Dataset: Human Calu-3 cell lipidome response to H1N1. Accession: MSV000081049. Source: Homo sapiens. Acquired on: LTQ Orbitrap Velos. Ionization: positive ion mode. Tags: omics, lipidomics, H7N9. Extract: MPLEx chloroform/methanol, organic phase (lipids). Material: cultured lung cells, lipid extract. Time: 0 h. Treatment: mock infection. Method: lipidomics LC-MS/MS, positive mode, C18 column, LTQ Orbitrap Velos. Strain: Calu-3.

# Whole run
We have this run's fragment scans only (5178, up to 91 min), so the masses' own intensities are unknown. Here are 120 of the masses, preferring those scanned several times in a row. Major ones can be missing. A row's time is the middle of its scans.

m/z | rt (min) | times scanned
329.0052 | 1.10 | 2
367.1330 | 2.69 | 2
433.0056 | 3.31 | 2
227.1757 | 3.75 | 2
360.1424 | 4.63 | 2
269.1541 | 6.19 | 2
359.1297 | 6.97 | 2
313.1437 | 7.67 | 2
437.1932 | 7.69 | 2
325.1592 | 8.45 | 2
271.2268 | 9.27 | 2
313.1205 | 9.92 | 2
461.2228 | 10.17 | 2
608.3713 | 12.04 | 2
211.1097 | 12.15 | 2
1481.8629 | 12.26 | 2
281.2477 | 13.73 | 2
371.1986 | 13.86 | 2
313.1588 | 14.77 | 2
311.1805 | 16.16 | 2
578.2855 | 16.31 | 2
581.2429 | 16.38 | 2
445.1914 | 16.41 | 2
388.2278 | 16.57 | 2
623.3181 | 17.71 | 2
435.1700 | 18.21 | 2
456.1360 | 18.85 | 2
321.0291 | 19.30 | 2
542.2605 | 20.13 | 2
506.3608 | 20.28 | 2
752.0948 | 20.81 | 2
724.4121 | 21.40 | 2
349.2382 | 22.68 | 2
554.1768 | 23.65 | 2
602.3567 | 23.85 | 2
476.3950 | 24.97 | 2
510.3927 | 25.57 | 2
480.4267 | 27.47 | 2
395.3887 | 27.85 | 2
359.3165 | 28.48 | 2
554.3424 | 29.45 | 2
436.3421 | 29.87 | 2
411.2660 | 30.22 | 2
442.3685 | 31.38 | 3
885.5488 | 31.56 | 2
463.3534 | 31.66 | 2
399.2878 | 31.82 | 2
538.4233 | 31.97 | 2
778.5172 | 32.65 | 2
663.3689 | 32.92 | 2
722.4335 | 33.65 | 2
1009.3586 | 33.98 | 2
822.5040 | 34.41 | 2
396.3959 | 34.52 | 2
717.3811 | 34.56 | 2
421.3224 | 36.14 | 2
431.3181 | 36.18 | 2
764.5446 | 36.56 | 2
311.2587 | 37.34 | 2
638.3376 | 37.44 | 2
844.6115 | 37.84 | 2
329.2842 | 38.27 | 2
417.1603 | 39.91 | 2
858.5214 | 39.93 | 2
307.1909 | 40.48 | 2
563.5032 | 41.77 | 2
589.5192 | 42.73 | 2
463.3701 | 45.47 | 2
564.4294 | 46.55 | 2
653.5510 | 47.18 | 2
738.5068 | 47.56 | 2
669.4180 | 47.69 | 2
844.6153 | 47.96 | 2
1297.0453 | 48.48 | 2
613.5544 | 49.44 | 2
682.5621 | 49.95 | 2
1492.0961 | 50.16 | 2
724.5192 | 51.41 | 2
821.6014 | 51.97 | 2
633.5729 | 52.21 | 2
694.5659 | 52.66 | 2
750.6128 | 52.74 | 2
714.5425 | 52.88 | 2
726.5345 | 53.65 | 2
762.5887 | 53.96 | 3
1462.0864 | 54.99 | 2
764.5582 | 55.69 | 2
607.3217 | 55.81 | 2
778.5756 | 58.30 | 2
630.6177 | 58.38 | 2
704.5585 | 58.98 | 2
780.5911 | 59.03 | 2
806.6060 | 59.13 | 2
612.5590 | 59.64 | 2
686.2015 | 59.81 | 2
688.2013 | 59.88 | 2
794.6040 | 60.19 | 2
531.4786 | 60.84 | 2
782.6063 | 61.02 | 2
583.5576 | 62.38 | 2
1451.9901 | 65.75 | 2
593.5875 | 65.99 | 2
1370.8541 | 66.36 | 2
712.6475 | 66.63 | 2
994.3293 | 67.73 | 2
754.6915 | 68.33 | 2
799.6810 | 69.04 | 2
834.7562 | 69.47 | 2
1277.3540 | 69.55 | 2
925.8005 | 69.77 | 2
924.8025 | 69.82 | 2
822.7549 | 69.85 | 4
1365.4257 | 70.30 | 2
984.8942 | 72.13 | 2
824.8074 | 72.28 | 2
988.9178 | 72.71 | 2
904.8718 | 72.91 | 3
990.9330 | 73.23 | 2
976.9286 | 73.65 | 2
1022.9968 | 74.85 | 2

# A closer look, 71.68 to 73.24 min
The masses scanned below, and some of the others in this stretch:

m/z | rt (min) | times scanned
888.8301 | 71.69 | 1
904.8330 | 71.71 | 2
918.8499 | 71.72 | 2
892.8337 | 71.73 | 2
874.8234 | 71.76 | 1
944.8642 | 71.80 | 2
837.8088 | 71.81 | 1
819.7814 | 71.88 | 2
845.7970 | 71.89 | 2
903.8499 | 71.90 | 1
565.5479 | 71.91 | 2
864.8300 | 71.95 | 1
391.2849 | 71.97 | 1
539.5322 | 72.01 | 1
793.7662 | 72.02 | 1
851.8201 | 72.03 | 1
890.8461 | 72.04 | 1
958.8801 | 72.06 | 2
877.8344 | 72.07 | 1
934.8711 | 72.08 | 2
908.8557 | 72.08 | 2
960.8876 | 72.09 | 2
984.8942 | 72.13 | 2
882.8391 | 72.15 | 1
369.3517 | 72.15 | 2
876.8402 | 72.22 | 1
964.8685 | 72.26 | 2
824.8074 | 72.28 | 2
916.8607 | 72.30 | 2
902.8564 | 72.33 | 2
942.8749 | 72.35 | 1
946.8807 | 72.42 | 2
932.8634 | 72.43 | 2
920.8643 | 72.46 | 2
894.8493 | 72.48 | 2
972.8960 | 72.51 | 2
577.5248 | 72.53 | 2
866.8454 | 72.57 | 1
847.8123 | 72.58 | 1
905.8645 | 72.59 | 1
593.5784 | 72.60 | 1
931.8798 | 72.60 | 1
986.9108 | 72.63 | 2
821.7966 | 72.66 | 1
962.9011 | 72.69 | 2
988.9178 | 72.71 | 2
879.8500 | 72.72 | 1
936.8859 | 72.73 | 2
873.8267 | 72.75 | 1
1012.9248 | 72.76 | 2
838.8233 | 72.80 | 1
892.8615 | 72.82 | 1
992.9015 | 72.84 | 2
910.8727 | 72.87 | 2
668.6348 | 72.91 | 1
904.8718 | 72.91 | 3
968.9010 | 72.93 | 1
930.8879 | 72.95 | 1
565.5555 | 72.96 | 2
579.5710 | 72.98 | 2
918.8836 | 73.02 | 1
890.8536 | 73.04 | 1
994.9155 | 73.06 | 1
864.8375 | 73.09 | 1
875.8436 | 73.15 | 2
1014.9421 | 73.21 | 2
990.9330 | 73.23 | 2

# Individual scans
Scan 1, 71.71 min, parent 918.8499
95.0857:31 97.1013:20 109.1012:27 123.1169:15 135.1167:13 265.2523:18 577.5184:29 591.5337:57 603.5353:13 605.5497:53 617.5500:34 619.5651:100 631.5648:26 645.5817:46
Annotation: [M+NH4]+ of TG 55:2, C58H108O6 (rule-based lipid annotation).
Peak assignments: 645.5817 C42H77O4+; 631.5648 C41H75O4+; 619.5651 C40H75O4+; 617.5500 C40H73O4+; 605.5497 C39H73O4+; 603.5353 C39H71O4+; 591.5337 C38H71O4+; 577.5184 C37H69O4+; 265.2523 C18H33O+; 135.1167 C10H15+; 123.1169 C9H15+; 109.1012 C8H13+; 97.1013 C7H13+; 95.0857 C7H11+

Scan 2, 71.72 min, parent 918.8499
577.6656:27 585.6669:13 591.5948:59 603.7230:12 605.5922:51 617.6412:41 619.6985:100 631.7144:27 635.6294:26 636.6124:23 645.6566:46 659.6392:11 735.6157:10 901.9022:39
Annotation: Tentative composition C58H112NO6+. Estimated probability 0.88.
Peak assignments: 645.6566 C44H85O2+; 631.7144 C45H91+; 577.6656 C41H85+

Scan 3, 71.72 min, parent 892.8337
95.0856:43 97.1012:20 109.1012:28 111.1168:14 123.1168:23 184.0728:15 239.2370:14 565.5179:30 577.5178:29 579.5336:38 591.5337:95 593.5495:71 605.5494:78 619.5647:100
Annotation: Level 3: TG 53:1 | C56H106O6 | [M+NH4]+.
Peak assignments: 619.5647 C40H75O4+; 605.5494 C39H73O4+; 593.5495 C38H73O4+; 591.5337 C38H71O4+; 579.5336 C37H71O4+; 577.5178 C37H69O4+; 565.5179 C36H69O4+; 239.2370 C16H31O+; 123.1168 C9H15+; 111.1168 C8H15+; 109.1012 C8H13+; 97.1012 C7H13+; 95.0856 C7H11+

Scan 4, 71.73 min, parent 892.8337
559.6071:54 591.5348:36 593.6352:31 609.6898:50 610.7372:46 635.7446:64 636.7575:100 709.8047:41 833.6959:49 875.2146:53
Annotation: Tentative composition C56H110NO6+.

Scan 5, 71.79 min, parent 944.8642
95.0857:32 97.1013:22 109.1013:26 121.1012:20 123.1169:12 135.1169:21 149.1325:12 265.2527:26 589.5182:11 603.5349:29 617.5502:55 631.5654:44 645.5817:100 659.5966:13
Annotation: triacylglycerol; TG 57:3; C60H110O6; [M+NH4]+.
Peak assignments: 659.5966 C43H79O4+; 645.5817 C42H77O4+; 631.5654 C41H75O4+; 617.5502 C40H73O4+; 603.5349 C39H71O4+; 589.5182 C38H69O4+; 265.2527 C18H33O+; 149.1325 C11H17+; 135.1169 C10H15+; 123.1169 C9H15+; 121.1012 C9H13+; 109.1013 C8H13+; 97.1013 C7H13+; 95.0857 C7H11+

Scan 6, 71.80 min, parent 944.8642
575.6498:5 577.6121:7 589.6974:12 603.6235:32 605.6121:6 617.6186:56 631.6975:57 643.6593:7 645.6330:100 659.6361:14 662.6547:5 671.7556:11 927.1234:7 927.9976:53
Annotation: Tentative composition C60H114NO6+.

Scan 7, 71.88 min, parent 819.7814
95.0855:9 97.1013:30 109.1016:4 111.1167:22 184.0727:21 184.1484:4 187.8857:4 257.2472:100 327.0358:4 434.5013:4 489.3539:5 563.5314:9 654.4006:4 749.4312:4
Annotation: Ion C53H103O5+, likely [M+H]+ of C53H102O5; structure open. Estimated probability 0.92.
Peak assignments: 257.2472 C16H33O2+; 111.1167 C8H15+; 97.1013 C7H13+; 95.0855 C7H11+

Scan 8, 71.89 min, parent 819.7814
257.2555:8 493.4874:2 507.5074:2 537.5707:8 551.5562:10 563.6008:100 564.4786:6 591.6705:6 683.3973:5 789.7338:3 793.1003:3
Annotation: Ion formula C53H103O5+; adduct and structure open. A better scan would help confirm this.

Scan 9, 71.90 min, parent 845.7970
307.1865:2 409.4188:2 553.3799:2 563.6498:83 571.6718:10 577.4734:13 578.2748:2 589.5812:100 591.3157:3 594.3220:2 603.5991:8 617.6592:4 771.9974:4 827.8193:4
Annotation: Tentative composition C55H105O5+. A better scan would help confirm this.

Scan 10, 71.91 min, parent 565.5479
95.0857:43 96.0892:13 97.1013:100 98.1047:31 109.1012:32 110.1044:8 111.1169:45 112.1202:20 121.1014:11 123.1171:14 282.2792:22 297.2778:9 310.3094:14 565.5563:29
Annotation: By mass alone: 123.1171 C9H15+, 121.1014 C9H13+, 111.1169 C8H15+, 109.1012 C8H13+, 97.1013 C7H13+, 95.0857 C7H11+.

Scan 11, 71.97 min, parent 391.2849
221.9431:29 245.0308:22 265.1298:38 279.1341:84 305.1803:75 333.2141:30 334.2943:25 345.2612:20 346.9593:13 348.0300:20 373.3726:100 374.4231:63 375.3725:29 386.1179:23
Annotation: Tentative composition C24H39O4+. A better scan would help confirm this. Much of the strong signal is not assigned to this ion.

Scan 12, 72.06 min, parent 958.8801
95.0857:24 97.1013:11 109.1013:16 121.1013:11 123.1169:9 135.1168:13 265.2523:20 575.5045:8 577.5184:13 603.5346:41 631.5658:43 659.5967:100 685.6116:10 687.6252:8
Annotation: Level 3: TG 58:3 | C61H112O6 | [M+NH4]+.
Peak assignments: 685.6116 C45H81O4+; 659.5967 C43H79O4+; 631.5658 C41H75O4+; 603.5346 C39H71O4+; 577.5184 C37H69O4+; 575.5045 C37H67O4+; 265.2523 C18H33O+; 135.1168 C10H15+; 123.1169 C9H15+; 121.1013 C9H13+; 109.1013 C8H13+; 97.1013 C7H13+; 95.0857 C7H11+

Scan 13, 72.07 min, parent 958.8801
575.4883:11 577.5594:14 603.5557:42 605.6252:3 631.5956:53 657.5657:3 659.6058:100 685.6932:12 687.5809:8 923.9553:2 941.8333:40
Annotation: Ion formula C61H116NO6+; adduct and structure open. A better scan would help confirm this. Estimated probability 0.98.
Peak assignments: 603.5557 C36H75O6+

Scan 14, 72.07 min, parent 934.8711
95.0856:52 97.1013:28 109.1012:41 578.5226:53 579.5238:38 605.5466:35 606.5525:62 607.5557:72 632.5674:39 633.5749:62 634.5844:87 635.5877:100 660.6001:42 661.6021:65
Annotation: Tentative composition C59H114NO6+. The selected precursor is its M+2 isotope peak. Estimated probability 0.88.

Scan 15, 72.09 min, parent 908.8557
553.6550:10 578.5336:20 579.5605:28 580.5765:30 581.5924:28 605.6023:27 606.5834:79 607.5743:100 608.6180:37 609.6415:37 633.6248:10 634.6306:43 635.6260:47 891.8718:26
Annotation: Tentative composition C57H112NO6+. The selected precursor is its M+2 isotope peak.

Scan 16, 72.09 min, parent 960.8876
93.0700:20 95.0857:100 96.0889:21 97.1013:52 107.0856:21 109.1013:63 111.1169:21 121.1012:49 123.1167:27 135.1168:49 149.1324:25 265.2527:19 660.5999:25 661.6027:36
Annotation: Ion formula C61H116NO6+; adduct and structure open. Estimated probability 0.95. Class: Glycerolipids. The selected precursor is its M+2 isotope peak.

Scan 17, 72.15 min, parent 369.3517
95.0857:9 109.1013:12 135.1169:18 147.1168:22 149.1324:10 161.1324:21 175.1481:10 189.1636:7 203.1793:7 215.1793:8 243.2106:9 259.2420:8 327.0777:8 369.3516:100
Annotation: Ion formula C27H45+; adduct and structure open. Estimated probability 1.00.
Peak assignments: 369.3516 precursor; 259.2420 C19H31+; 243.2106 C18H27+; 215.1793 C16H23+; 203.1793 C15H23+; 189.1636 C14H21+; 175.1481 C13H19+; 161.1324 C12H17+; 149.1324 C11H17+; 147.1168 C11H15+; 135.1169 C10H15+; 109.1013 C8H13+; 95.0857 C7H11+

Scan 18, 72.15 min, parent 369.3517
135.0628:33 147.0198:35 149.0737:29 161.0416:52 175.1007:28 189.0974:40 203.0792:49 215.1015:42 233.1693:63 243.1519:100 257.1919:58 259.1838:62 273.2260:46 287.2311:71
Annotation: Ion formula C27H45+; adduct and structure open. A better scan would help confirm this. Much of the strong signal is not assigned to this ion.

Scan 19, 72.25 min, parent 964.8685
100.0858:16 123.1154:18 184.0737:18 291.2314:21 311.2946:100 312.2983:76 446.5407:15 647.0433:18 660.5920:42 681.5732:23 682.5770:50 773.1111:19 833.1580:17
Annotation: Tentative composition C63H114NO5+. A better scan would help confirm this. Estimated probability 0.72.
Peak assignments: 682.5770 C44H76NO4+; 660.5920 C42H78NO4+; 311.2946 C20H39O2+; 291.2314 C19H31O2+

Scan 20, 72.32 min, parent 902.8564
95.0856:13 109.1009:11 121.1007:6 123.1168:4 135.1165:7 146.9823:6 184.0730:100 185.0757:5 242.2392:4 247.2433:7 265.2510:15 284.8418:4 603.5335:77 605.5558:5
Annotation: By mass alone: 135.1165 C10H15+, 121.1007 C9H13+, 109.1009 C8H13+, 95.0856 C7H11+.

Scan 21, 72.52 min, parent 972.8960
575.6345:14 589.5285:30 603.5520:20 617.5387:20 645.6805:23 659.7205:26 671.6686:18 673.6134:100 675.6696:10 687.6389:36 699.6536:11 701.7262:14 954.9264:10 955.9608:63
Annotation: Ion formula C62H118NO6+; adduct and structure open. Estimated probability 0.98.
Peak assignments: 699.6536 C46H85NO3+•; 673.6134 C44H81O4+; 671.6686 C46H87O2+; 617.5387 C39H71NO4+•

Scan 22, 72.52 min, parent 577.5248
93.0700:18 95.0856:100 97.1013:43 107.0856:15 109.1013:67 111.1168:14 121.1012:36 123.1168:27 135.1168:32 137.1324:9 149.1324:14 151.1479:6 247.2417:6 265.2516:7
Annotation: By mass alone: 151.1479 C11H19+, 149.1324 C11H17+, 137.1324 C10H17+, 135.1168 C10H15+, 123.1168 C9H15+, 121.1012 C9H13+, 111.1168 C8H15+, 109.1013 C8H13+, 107.0856 C8H11+, 97.1013 C7H13+, 95.0856 C7H11+, 93.0700 C7H9+.

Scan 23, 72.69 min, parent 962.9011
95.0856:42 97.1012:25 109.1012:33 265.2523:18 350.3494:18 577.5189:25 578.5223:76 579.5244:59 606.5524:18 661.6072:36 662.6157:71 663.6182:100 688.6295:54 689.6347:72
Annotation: By mass alone: 109.1012 C8H13+, 97.1012 C7H13+, 95.0856 C7H11+.

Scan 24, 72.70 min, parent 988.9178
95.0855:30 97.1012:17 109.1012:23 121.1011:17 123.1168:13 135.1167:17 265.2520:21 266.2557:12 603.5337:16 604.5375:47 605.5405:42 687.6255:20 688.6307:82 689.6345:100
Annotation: Ion formula C63H120NO6+; adduct and structure open. The selected precursor is its M+2 isotope peak. Estimated probability 0.96.

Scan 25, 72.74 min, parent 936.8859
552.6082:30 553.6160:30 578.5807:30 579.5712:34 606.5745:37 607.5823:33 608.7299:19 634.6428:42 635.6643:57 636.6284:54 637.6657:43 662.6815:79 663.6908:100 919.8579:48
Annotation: Tentative composition C59H116NO6+. The selected precursor is its M+2 isotope peak.

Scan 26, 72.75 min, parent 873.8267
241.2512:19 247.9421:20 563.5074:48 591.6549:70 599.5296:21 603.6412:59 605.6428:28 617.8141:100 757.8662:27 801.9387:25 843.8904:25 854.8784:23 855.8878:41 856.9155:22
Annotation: Tentative composition C57H109O5+.

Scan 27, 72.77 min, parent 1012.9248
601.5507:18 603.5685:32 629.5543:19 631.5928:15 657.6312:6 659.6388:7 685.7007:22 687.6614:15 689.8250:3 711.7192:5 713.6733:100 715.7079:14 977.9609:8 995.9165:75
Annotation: Ion formula C65H122NO6+; adduct and structure open. A better scan would help confirm this.

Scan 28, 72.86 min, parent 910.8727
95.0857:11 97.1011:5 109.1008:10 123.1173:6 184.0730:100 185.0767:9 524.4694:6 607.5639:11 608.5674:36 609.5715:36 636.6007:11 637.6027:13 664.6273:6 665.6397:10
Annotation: By mass alone: 123.1173 C9H15+, 109.1008 C8H13+, 95.0857 C7H11+.

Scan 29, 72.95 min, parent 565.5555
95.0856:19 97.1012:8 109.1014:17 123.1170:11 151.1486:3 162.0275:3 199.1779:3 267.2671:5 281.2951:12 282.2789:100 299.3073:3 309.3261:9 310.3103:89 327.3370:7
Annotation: By mass alone: 123.1170 C9H15+, 109.1014 C8H13+, 97.1012 C7H13+, 95.0856 C7H11+.

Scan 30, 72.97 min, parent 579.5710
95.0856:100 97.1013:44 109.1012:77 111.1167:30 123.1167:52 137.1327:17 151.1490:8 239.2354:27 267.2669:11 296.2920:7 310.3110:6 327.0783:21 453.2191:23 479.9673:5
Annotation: Tentative formulas, best first: C38H75O3+ 0.69. Top candidate: [M+H]+ of C38H74O3. If C38H75O3+: assigned ions: 151.1490 C11H19+, 137.1327 C10H17+, 123.1167 C9H15+, 111.1167 C8H15+, 109.1012 C8H13+, 97.1013 C7H13+, 95.0856 C7H11+.

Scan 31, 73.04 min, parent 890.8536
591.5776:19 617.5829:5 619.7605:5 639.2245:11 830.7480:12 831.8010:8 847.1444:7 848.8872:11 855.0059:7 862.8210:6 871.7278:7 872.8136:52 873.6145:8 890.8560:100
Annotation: Tentative composition C57H112NO5+.

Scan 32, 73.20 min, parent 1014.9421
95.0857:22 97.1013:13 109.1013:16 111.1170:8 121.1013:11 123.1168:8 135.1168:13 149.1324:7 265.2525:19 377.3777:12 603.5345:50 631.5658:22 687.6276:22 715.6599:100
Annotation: [M+NH4]+ of TG 62:3, C65H120O6 (rule-based lipid annotation). Only the total of carbons and double bonds is known.
Peak assignments: 715.6599 C47H87O4+; 687.6276 C45H83O4+; 631.5658 C41H75O4+; 603.5345 C39H71O4+; 377.3777 C26H49O+; 265.2525 C18H33O+; 149.1324 C11H17+; 135.1168 C10H15+; 123.1168 C9H15+; 121.1013 C9H13+; 111.1170 C8H15+; 109.1013 C8H13+; 97.1013 C7H13+; 95.0857 C7H11+

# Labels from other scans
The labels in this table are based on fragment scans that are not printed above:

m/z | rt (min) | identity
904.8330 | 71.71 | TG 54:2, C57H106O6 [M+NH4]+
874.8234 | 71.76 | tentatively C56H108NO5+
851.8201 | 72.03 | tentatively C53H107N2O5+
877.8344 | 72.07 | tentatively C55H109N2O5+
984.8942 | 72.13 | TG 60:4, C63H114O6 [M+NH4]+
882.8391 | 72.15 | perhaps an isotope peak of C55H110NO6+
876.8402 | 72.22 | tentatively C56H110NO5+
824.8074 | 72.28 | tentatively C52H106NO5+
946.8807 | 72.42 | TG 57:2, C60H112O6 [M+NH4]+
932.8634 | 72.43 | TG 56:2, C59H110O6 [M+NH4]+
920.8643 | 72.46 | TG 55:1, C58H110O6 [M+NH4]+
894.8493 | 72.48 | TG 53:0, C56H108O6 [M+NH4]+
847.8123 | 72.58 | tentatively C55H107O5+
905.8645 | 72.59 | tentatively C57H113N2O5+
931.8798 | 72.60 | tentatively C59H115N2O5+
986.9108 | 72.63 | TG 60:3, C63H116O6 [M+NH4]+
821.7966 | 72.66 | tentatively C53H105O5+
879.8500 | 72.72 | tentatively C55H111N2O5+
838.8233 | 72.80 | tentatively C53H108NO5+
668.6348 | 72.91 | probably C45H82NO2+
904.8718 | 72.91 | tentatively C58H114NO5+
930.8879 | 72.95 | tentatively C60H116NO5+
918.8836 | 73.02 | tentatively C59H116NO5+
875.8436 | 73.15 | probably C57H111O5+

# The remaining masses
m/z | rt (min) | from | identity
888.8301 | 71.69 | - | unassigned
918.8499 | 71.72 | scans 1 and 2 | TG 55:2, C58H108O6 [M+NH4]+
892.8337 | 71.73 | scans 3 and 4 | TG 53:1, C56H106O6 [M+NH4]+
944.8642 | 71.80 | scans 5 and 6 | TG 57:3, C60H110O6 [M+NH4]+
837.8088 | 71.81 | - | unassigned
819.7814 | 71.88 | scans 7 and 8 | probably C53H102O5 [M+H]+
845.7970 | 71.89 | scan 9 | tentatively C55H105O5+
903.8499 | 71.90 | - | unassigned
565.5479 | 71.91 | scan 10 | unassigned
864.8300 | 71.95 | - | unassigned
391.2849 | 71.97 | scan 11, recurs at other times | tentatively C24H39O4+ (the spectrum may be mixed) (perhaps background, or a peak's tail)
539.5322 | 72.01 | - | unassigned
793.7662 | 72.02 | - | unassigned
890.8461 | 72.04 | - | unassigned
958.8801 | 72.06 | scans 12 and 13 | TG 58:3, C61H112O6 [M+NH4]+
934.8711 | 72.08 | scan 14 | perhaps an isotope peak of C59H114NO6+
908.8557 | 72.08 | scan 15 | perhaps an isotope peak of C57H112NO6+
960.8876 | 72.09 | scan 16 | perhaps an isotope peak of C61H116NO6+
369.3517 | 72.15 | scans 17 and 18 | C27H45+
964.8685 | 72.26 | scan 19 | tentatively C63H114NO5+
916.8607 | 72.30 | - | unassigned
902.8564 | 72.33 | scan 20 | unassigned
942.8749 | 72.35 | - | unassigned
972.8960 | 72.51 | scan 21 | C62H118NO6+
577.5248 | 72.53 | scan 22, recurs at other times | unassigned (perhaps background, or a peak's tail)
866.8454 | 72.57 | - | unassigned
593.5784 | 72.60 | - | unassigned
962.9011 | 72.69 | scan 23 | unassigned
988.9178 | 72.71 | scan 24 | perhaps an isotope peak of C63H120NO6+
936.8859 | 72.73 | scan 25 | perhaps an isotope peak of C59H116NO6+
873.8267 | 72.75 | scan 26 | tentatively C57H109O5+
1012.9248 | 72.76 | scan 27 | probably C65H122NO6+
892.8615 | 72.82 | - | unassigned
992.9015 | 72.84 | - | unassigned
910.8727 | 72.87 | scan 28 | unassigned
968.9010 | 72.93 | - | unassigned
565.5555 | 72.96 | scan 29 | unassigned
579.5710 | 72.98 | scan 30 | unassigned
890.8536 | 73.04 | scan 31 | tentatively C57H112NO5+
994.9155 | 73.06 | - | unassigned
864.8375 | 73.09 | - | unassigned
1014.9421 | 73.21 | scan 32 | TG 62:3, C65H120O6 [M+NH4]+
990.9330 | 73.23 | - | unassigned